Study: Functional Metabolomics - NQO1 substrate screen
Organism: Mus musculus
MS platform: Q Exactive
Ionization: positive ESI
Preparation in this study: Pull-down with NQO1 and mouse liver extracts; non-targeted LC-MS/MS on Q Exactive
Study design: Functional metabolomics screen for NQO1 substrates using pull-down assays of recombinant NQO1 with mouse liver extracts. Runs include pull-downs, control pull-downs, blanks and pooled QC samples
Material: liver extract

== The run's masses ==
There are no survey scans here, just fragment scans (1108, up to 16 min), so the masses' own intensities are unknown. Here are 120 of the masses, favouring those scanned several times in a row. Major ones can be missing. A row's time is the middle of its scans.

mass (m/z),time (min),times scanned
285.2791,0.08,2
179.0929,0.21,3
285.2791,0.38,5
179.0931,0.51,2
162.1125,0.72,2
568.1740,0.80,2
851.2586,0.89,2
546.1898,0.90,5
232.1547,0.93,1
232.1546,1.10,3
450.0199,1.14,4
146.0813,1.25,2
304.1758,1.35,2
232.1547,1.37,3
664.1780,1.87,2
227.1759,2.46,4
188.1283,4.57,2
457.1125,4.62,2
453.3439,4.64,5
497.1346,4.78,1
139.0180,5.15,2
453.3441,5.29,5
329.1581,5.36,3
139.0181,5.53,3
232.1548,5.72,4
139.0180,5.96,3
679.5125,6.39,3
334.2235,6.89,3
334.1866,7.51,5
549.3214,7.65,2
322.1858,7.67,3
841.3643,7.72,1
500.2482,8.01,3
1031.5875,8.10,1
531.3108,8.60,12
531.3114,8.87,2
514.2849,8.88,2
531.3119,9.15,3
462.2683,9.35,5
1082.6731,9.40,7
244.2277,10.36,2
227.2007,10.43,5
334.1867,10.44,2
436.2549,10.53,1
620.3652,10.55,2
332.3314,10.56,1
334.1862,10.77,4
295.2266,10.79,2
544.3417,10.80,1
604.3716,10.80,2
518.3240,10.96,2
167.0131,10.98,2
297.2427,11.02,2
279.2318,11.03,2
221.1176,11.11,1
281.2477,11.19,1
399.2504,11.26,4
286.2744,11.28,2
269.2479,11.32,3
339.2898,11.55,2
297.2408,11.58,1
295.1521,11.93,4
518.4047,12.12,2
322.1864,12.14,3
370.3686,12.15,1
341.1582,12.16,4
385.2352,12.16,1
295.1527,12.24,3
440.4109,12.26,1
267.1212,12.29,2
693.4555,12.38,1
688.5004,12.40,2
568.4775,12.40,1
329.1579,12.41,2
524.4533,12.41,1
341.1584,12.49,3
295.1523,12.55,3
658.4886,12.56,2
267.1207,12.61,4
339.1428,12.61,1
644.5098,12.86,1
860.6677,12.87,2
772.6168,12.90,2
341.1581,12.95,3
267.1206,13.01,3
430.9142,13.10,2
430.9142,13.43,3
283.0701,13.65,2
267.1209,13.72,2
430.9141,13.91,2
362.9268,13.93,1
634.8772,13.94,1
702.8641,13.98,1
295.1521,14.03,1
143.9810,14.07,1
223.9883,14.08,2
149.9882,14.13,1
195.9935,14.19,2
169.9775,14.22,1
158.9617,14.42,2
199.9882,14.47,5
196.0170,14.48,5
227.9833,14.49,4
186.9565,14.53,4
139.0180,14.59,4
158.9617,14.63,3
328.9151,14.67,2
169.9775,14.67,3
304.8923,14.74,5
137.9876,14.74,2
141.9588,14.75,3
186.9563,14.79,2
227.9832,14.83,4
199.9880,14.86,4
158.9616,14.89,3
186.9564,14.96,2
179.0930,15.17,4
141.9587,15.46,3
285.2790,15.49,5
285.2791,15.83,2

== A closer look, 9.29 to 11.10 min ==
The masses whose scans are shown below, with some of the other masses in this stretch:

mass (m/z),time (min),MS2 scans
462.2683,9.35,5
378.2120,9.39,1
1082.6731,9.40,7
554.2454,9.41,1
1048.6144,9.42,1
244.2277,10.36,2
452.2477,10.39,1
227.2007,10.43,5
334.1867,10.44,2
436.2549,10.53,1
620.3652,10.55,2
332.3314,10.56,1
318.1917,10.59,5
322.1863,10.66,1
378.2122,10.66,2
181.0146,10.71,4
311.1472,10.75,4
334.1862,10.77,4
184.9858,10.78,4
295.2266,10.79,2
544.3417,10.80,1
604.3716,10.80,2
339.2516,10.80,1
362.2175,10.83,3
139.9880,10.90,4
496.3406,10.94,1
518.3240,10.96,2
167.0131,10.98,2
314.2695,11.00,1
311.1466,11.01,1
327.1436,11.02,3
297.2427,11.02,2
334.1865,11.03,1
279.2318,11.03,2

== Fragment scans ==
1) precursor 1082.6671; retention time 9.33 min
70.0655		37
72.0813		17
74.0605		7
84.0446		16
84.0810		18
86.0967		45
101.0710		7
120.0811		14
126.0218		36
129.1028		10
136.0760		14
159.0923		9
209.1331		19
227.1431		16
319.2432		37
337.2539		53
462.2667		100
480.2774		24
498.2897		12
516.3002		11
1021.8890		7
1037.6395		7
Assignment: Small ions: 159.0923 C10H11N2+, 136.0760 C8H10NO+, 129.1028 C6H13N2O+, 120.0811 C8H10N+, 101.0710 C4H9N2O+, 86.0967 C5H12N+, 84.0810 C5H10N+, 84.0446 C4H6NO+, 74.0605 C3H8NO+, 72.0813 C4H10N+, 70.0655 C4H8N+. Possible markers: 86.0967 (leucine or isoleucine immonium), 84.0810 (lysine or pipecolate immonium), 84.0446 (glutamate or glutamine fragment). No confident formula. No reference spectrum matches.

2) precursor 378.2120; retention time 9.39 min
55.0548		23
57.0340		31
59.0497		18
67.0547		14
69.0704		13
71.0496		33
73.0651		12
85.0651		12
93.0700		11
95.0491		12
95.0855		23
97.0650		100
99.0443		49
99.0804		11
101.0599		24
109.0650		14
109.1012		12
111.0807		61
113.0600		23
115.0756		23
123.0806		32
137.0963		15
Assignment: Ion formula C17H32NO8+; adduct and structure open.
Assigned peaks:
137.0963 C9H13O+
123.0806 C8H11O+
115.0756 C6H11O2+
113.0600 C6H9O2+
111.0807 C7H11O+
109.1012 C8H13+
109.0650 C7H9O+
101.0599 C5H9O2+
99.0804 C6H11O+
99.0443 C5H7O2+
97.0650 C6H9O+
95.0855 C7H11+
95.0491 C6H7O+
93.0700 C7H9+
85.0651 C5H9O+
73.0651 C4H9O+
71.0496 C4H7O+
69.0704 C5H9+
67.0547 C5H7+
59.0497 C3H7O+
57.0340 C3H5O+
55.0548 C4H7+
Structure candidates for C17H28O8 [M+NH4]+, most likely first:
13% C(OCC(COCC1CO1)(COCC1CO1)COCC1CO1)C1CO1
87% other

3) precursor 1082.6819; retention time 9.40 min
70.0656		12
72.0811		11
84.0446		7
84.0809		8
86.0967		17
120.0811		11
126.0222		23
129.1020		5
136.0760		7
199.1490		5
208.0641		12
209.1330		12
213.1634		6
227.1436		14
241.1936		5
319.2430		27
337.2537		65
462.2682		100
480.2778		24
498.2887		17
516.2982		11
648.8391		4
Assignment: Small ions: 136.0760 C8H10NO+, 120.0811 C8H10N+, 86.0967 C5H12N+, 84.0809 C5H10N+, 84.0446 C4H6NO+, 72.0811 C4H10N+, 70.0656 C4H8N+. Possible markers: 86.0967 (leucine or isoleucine immonium). No confident formula. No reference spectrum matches.

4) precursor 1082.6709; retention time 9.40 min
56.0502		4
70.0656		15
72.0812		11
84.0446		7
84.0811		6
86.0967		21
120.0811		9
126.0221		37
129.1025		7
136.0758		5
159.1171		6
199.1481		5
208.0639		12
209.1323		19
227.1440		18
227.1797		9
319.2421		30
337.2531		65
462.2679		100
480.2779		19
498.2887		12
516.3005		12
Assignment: Small ions: 159.1171 C12H15+, 129.1025 C6H13N2O+, 120.0811 C8H10N+, 86.0967 C5H12N+, 84.0811 C5H10N+, 84.0446 C4H6NO+, 72.0812 C4H10N+, 70.0656 C4H8N+. Possible markers: 86.0967 (leucine or isoleucine immonium), 70.0656 (proline immonium). No confident formula. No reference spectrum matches.

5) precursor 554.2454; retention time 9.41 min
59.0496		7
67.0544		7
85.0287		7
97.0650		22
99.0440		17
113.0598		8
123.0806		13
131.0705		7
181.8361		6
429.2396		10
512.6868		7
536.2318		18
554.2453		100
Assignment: Level 4: C23H40NO14+.
Assigned peaks:
554.2453 C23H40NO14+ (precursor)
536.2318 C23H38NO13+
131.0705 C6H11O3+
123.0806 C8H11O+
113.0598 C6H9O2+
99.0440 C5H7O2+
97.0650 C6H9O+
85.0287 C4H5O2+
67.0544 C5H7+
59.0496 C3H7O+

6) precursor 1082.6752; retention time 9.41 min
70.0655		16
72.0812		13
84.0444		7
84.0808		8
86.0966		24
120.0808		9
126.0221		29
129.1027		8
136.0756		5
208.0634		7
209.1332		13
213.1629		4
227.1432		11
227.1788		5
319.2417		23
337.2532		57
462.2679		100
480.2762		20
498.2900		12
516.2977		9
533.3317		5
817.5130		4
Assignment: Small ions: 129.1027 C6H13N2O+, 120.0808 C8H10N+, 86.0966 C5H12N+, 84.0808 C5H10N+, 84.0444 C4H6NO+, 72.0812 C4H10N+, 70.0655 C4H8N+. Possible markers: 86.0966 (leucine or isoleucine immonium), 70.0655 (proline immonium). No confident formula. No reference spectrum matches.

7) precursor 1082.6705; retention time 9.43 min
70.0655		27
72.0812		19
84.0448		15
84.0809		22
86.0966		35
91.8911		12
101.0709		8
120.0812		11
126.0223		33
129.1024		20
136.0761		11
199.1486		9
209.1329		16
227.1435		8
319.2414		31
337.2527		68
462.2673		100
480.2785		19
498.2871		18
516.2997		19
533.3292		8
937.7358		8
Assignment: Small ions: 136.0761 C8H10NO+, 120.0812 C8H10N+, 101.0709 C4H9N2O+, 86.0966 C5H12N+, 84.0809 C5H10N+, 84.0448 C4H6NO+, 72.0812 C4H10N+, 70.0655 C4H8N+. Possible markers: 86.0966 (leucine or isoleucine immonium), 84.0809 (lysine or pipecolate immonium), 84.0448 (glutamate or glutamine fragment). No confident formula. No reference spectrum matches.

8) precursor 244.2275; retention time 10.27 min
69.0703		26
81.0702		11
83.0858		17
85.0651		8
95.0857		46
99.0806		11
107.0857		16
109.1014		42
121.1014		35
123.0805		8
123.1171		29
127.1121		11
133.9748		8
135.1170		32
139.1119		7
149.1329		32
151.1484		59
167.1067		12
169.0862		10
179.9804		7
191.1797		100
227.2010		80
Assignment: Ion formula C14H30NO2+; adduct and structure open.
Assigned peaks:
227.2010 C14H27O2+
191.1797 C14H23+
151.1484 C11H19+
149.1329 C11H17+
127.1121 C8H15O+
123.1171 C9H15+
123.0805 C8H11O+
121.1014 C9H13+
109.1014 C8H13+
107.0857 C8H11+
99.0806 C6H11O+
95.0857 C7H11+
85.0651 C5H9O+
83.0858 C6H11+
81.0702 C6H9+
69.0703 C5H9+

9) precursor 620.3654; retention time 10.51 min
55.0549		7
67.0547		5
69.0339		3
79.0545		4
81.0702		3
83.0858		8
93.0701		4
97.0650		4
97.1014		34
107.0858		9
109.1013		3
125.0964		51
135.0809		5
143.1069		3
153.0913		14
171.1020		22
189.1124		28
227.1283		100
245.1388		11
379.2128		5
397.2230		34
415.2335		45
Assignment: Tentative composition C30H54NO12+.
Assigned peaks:
415.2335 C21H35O8+
397.2230 C21H33O7+
245.1388 C12H21O5+
227.1283 C12H19O4+
189.1124 C9H17O4+
171.1020 C9H15O3+
153.0913 C9H13O2+
135.0809 C9H11O+
125.0964 C8H13O+
107.0858 C8H11+
97.1014 C7H13+
97.0650 C6H9O+
83.0858 C6H11+
67.0547 C5H7+
55.0549 C4H7+

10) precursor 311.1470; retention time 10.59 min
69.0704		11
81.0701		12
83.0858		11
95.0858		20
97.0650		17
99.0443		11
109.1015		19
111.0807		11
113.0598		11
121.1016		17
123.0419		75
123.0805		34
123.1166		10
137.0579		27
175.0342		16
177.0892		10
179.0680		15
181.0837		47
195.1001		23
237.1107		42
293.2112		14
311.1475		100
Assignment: Ion C14H24NaO6+, likely [M+Na]+ of C14H24O6; structure open.
Assigned peaks:
311.1475 C14H24NaO6+ (precursor)
237.1107 C11H18NaO4+
195.1001 C9H16NaO3+
181.0837 C8H14NaO3+
179.0680 C8H12NaO3+
177.0892 C9H14NaO2+
137.0579 C6H10NaO2+
123.1166 C9H15+
123.0805 C8H11O+
123.0419 C5H8NaO2+
121.1016 C9H13+
113.0598 C6H9O2+
111.0807 C7H11O+
109.1015 C8H13+
99.0443 C5H7O2+
97.0650 C6H9O+
95.0858 C7H11+
83.0858 C6H11+
81.0701 C6H9+
69.0704 C5H9+

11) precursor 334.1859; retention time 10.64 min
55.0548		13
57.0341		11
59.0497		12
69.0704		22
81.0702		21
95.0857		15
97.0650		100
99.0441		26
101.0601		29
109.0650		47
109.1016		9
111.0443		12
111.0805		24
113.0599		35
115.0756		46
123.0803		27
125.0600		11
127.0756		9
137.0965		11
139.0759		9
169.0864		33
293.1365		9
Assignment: Ion C15H28NO7+, likely [M+NH4]+ of C15H24O7; structure open.
Assigned peaks:
169.0864 C9H13O3+
139.0759 C8H11O2+
137.0965 C9H13O+
127.0756 C7H11O2+
125.0600 C7H9O2+
123.0803 C8H11O+
115.0756 C6H11O2+
113.0599 C6H9O2+
111.0805 C7H11O+
111.0443 C6H7O2+
109.1016 C8H13+
109.0650 C7H9O+
101.0601 C5H9O2+
99.0441 C5H7O2+
97.0650 C6H9O+
95.0857 C7H11+
81.0702 C6H9+
69.0704 C5H9+
59.0497 C3H7O+
57.0341 C3H5O+
55.0548 C4H7+

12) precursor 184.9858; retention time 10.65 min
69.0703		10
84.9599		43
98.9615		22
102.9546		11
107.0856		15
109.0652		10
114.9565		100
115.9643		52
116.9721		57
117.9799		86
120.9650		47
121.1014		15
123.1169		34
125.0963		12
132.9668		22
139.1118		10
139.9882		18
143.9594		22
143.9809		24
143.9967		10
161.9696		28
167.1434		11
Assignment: Likely inorganic or metal-containing ion.

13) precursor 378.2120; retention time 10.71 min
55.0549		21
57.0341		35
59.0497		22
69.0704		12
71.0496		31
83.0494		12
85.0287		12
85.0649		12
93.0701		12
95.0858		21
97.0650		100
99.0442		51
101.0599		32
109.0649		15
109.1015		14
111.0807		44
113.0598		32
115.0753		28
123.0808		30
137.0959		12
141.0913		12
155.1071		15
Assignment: Ion formula C17H32NO8+; adduct and structure open.
Assigned peaks:
155.1071 C9H15O2+
141.0913 C8H13O2+
137.0959 C9H13O+
123.0808 C8H11O+
115.0753 C6H11O2+
113.0598 C6H9O2+
111.0807 C7H11O+
109.1015 C8H13+
109.0649 C7H9O+
101.0599 C5H9O2+
99.0442 C5H7O2+
97.0650 C6H9O+
95.0858 C7H11+
93.0701 C7H9+
85.0649 C5H9O+
85.0287 C4H5O2+
83.0494 C5H7O+
71.0496 C4H7O+
69.0704 C5H9+
59.0497 C3H7O+
57.0341 C3H5O+
55.0549 C4H7+
Structure candidates for C17H28O8 [M+NH4]+, most likely first:
23% C(OCC(COCC1CO1)(COCC1CO1)COCC1CO1)C1CO1
77% other

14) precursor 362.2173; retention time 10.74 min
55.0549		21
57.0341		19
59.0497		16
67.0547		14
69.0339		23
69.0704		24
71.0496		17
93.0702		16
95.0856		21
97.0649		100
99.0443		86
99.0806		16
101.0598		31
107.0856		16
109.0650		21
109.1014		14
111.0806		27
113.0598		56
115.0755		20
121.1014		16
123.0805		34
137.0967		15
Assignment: Ion C17H32NO7+, likely [M+NH4]+ of C17H28O7; structure open.
Assigned peaks:
137.0967 C9H13O+
123.0805 C8H11O+
121.1014 C9H13+
115.0755 C6H11O2+
113.0598 C6H9O2+
111.0806 C7H11O+
109.1014 C8H13+
109.0650 C7H9O+
107.0856 C8H11+
101.0598 C5H9O2+
99.0806 C6H11O+
99.0443 C5H7O2+
97.0649 C6H9O+
95.0856 C7H11+
93.0702 C7H9+
71.0496 C4H7O+
69.0704 C5H9+
69.0339 C4H5O+
67.0547 C5H7+
59.0497 C3H7O+
57.0341 C3H5O+
55.0549 C4H7+

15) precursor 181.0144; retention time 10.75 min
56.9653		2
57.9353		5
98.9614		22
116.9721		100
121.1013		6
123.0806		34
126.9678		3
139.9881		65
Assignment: Likely inorganic or metal-containing ion.

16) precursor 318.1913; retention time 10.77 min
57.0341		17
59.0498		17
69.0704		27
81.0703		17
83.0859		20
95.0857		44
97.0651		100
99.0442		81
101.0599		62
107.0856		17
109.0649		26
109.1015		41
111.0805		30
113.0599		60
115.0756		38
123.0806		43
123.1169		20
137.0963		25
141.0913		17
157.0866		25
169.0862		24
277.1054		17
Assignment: Ion formula C15H28NO6+; adduct and structure open.
Assigned peaks:
169.0862 C9H13O3+
157.0866 C8H13O3+
141.0913 C8H13O2+
137.0963 C9H13O+
123.1169 C9H15+
123.0806 C8H11O+
115.0756 C6H11O2+
113.0599 C6H9O2+
111.0805 C7H11O+
109.1015 C8H13+
109.0649 C7H9O+
107.0856 C8H11+
101.0599 C5H9O2+
99.0442 C5H7O2+
97.0651 C6H9O+
95.0857 C7H11+
83.0859 C6H11+
81.0703 C6H9+
69.0704 C5H9+
59.0498 C3H7O+
57.0341 C3H5O+

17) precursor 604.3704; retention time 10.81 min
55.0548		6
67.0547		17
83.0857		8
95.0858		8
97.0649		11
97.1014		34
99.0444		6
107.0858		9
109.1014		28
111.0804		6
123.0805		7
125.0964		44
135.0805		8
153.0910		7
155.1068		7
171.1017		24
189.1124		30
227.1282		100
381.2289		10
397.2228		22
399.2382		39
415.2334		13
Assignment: Tentative composition C30H54NO11+.
Assigned peaks:
415.2334 C21H35O8+
399.2382 C21H35O7+
397.2228 C21H33O7+
381.2289 C21H33O6+
227.1282 C12H19O4+
189.1124 C9H17O4+
171.1017 C9H15O3+
155.1068 C9H15O2+
153.0910 C9H13O2+
135.0805 C9H11O+
125.0964 C8H13O+
123.0805 C8H11O+
111.0804 C7H11O+
109.1014 C8H13+
107.0858 C8H11+
99.0444 C5H7O2+
97.1014 C7H13+
97.0649 C6H9O+
95.0858 C7H11+
83.0857 C6H11+
67.0547 C5H7+
55.0548 C4H7+

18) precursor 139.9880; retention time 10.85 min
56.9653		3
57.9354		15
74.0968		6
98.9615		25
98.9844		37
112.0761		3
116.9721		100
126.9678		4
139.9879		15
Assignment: Likely inorganic or metal-containing ion.

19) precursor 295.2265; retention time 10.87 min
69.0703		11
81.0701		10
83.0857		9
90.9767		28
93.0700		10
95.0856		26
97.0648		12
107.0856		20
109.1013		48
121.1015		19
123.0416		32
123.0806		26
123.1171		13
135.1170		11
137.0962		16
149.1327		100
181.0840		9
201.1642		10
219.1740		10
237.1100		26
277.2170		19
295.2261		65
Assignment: Ion formula C18H31O3+; adduct and structure open.
Assigned peaks:
295.2261 C18H31O3+ (precursor)
277.2170 C18H29O2+
219.1740 C15H23O+
201.1642 C15H21+
149.1327 C11H17+
137.0962 C9H13O+
135.1170 C10H15+
123.1171 C9H15+
123.0806 C8H11O+
121.1015 C9H13+
109.1013 C8H13+
107.0856 C8H11+
97.0648 C6H9O+
95.0856 C7H11+
93.0700 C7H9+
83.0857 C6H11+
81.0701 C6H9+
69.0703 C5H9+

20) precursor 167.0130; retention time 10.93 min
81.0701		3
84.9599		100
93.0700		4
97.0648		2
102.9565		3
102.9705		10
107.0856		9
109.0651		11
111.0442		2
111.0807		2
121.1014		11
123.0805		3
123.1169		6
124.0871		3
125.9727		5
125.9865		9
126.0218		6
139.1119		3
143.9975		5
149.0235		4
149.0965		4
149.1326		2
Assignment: Reads as calcium adduct ion (CaC5H7N2O2+).

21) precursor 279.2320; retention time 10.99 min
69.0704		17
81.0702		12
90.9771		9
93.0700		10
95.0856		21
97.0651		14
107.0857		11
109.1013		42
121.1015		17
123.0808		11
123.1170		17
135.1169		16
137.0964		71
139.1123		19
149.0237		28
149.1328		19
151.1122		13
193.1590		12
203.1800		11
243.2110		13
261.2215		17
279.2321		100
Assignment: Ion formula C18H31O2+; adduct and structure open.
Assigned peaks:
279.2321 C18H31O2+ (precursor)
261.2215 C18H29O+
243.2110 C18H27+
203.1800 C15H23+
193.1590 C13H21O+
151.1122 C10H15O+
149.1328 C11H17+
139.1123 C9H15O+
137.0964 C9H13O+
135.1169 C10H15+
123.1170 C9H15+
123.0808 C8H11O+
121.1015 C9H13+
109.1013 C8H13+
107.0857 C8H11+
97.0651 C6H9O+
95.0856 C7H11+
93.0700 C7H9+
81.0702 C6H9+
69.0704 C5H9+

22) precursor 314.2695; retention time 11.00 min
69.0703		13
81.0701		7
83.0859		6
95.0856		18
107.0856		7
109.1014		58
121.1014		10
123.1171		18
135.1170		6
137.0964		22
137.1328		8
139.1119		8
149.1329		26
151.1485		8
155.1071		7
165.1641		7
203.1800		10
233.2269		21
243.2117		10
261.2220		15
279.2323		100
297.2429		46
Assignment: Ion formula C18H36NO3+; adduct and structure open.
Assigned peaks:
297.2429 C18H33O3+
279.2323 C18H31O2+
261.2220 C18H29O+
243.2117 C18H27+
233.2269 C17H29+
203.1800 C15H23+
165.1641 C12H21+
155.1071 C9H15O2+
151.1485 C11H19+
149.1329 C11H17+
139.1119 C9H15O+
137.1328 C10H17+
137.0964 C9H13O+
135.1170 C10H15+
123.1171 C9H15+
121.1014 C9H13+
109.1014 C8H13+
107.0856 C8H11+
95.0856 C7H11+
83.0859 C6H11+
81.0701 C6H9+
69.0703 C5H9+

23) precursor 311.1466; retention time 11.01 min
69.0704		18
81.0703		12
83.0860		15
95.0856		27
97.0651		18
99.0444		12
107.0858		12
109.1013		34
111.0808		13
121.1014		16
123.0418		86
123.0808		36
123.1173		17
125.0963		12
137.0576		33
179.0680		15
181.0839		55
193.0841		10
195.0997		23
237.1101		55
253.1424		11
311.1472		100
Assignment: Ion C14H24NaO6+, likely [M+Na]+ of C14H24O6; structure open. This scan alone may not settle the call.
Assigned peaks:
311.1472 C14H24NaO6+ (precursor)
253.1424 C12H22NaO4+
237.1101 C11H18NaO4+
195.0997 C9H16NaO3+
193.0841 C9H14NaO3+
181.0839 C8H14NaO3+
179.0680 C8H12NaO3+
137.0576 C6H10NaO2+
125.0963 C8H13O+
123.1173 C9H15+
123.0808 C8H11O+
123.0418 C5H8NaO2+
121.1014 C9H13+
111.0808 C7H11O+
109.1013 C8H13+
107.0858 C8H11+
99.0444 C5H7O2+
97.0651 C6H9O+
95.0856 C7H11+
83.0860 C6H11+
81.0703 C6H9+
69.0704 C5H9+

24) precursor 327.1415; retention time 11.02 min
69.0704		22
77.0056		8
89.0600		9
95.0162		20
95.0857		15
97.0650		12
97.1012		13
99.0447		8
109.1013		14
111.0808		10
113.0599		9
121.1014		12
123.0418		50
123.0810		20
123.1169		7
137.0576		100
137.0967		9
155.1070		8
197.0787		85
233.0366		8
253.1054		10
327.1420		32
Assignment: Ion C14H24NaO7+, likely [M+Na]+ of C14H24O7; structure open.
Assigned peaks:
327.1420 C14H24NaO7+ (precursor)
253.1054 C11H18NaO5+
197.0787 C8H14NaO4+
155.1070 C9H15O2+
137.0967 C9H13O+
137.0576 C6H10NaO2+
123.1169 C9H15+
123.0810 C8H11O+
123.0418 C5H8NaO2+
121.1014 C9H13+
113.0599 C6H9O2+
111.0808 C7H11O+
109.1013 C8H13+
99.0447 C5H7O2+
97.1012 C7H13+
97.0650 C6H9O+
95.0857 C7H11+
89.0600 C4H9O2+
69.0704 C5H9+

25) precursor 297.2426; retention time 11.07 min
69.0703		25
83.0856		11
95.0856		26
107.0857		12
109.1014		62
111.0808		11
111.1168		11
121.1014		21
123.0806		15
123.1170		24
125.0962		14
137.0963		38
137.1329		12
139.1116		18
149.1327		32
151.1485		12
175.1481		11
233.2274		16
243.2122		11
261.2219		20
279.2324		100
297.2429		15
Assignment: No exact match. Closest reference: FA 18:2;O3 ([M+H-2H2O]+ 293.2111), shifted by +4.0313 (+H4). Ion formula C18H33O3+. The link is tentative.
Assigned peaks:
297.2429 C18H33O3+ (precursor)
279.2324 C18H31O2+
261.2219 C18H29O+
243.2122 C18H27+
233.2274 C17H29+
151.1485 C11H19+
149.1327 C11H17+
139.1116 C9H15O+
137.1329 C10H17+
137.0963 C9H13O+
125.0962 C8H13O+
123.1170 C9H15+
123.0806 C8H11O+
121.1014 C9H13+
111.1168 C8H15+
111.0808 C7H11O+
109.1014 C8H13+
107.0857 C8H11+
95.0856 C7H11+
83.0856 C6H11+
69.0703 C5H9+

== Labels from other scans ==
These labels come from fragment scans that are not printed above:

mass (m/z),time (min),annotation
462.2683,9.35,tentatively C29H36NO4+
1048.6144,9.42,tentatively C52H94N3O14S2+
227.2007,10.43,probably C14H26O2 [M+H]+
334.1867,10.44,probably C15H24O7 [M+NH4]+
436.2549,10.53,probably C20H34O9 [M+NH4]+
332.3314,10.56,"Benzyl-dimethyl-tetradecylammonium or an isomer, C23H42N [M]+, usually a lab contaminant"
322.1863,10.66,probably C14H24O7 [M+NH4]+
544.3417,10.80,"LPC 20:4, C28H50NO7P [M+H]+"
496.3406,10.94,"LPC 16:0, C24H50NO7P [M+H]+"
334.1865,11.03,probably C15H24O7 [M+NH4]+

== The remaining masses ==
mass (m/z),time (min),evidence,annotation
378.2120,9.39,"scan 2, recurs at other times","C17H32NO8+ (perhaps background, or a peak's tail)"
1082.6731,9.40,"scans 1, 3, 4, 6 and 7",unlabelled
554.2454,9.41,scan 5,C23H40NO14+
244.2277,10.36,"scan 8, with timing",probably [M+NH4]+ of the molecule that gives 227.2007 (C14H26O2)
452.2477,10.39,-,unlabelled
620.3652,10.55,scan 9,tentatively C30H54NO12+
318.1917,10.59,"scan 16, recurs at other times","C15H28NO6+ (perhaps background, or a peak's tail)"
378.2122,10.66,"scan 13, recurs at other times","C17H32NO8+ (perhaps background, or a peak's tail)"
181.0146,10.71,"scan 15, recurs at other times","probably an inorganic or metal-containing ion (perhaps background, or a peak's tail)"
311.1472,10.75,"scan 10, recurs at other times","probably C14H24O6 [M+Na]+ (perhaps background, or a peak's tail)"
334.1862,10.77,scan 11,probably C15H24O7 [M+NH4]+
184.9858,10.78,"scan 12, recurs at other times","probably an inorganic or metal-containing ion (perhaps background, or a peak's tail)"
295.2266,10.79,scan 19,C18H31O3+
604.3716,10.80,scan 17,tentatively C30H54NO11+
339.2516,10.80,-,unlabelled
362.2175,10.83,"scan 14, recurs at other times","probably C17H28O7 [M+NH4]+ (perhaps background, or a peak's tail)"
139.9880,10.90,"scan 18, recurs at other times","probably an inorganic or metal-containing ion (perhaps background, or a peak's tail)"
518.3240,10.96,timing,probably [M+Na]+ of the molecule that gives 496.3406 (LPC 16:0)
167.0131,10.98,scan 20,probably a calcium adduct ion
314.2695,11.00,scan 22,C18H36NO3+
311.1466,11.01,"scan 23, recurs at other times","probably C14H24O6 [M+Na]+ (perhaps background, or a peak's tail)"
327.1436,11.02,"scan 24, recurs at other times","probably C14H24O7 [M+Na]+ (perhaps background, or a peak's tail)"
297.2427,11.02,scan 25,C18H33O3+
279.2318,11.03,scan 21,C18H31O2+

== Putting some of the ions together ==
- At 10.43 min, 2 masses probably come from one molecule, C14H26O2: 227.2007 [M+H]+ and 244.2277 [M+NH4]+.
- At 10.94 min, 2 masses probably come from one molecule, LPC 16:0 (C24H50NO7P): 496.3406 [M+H]+ and 518.3240 [M+Na]+.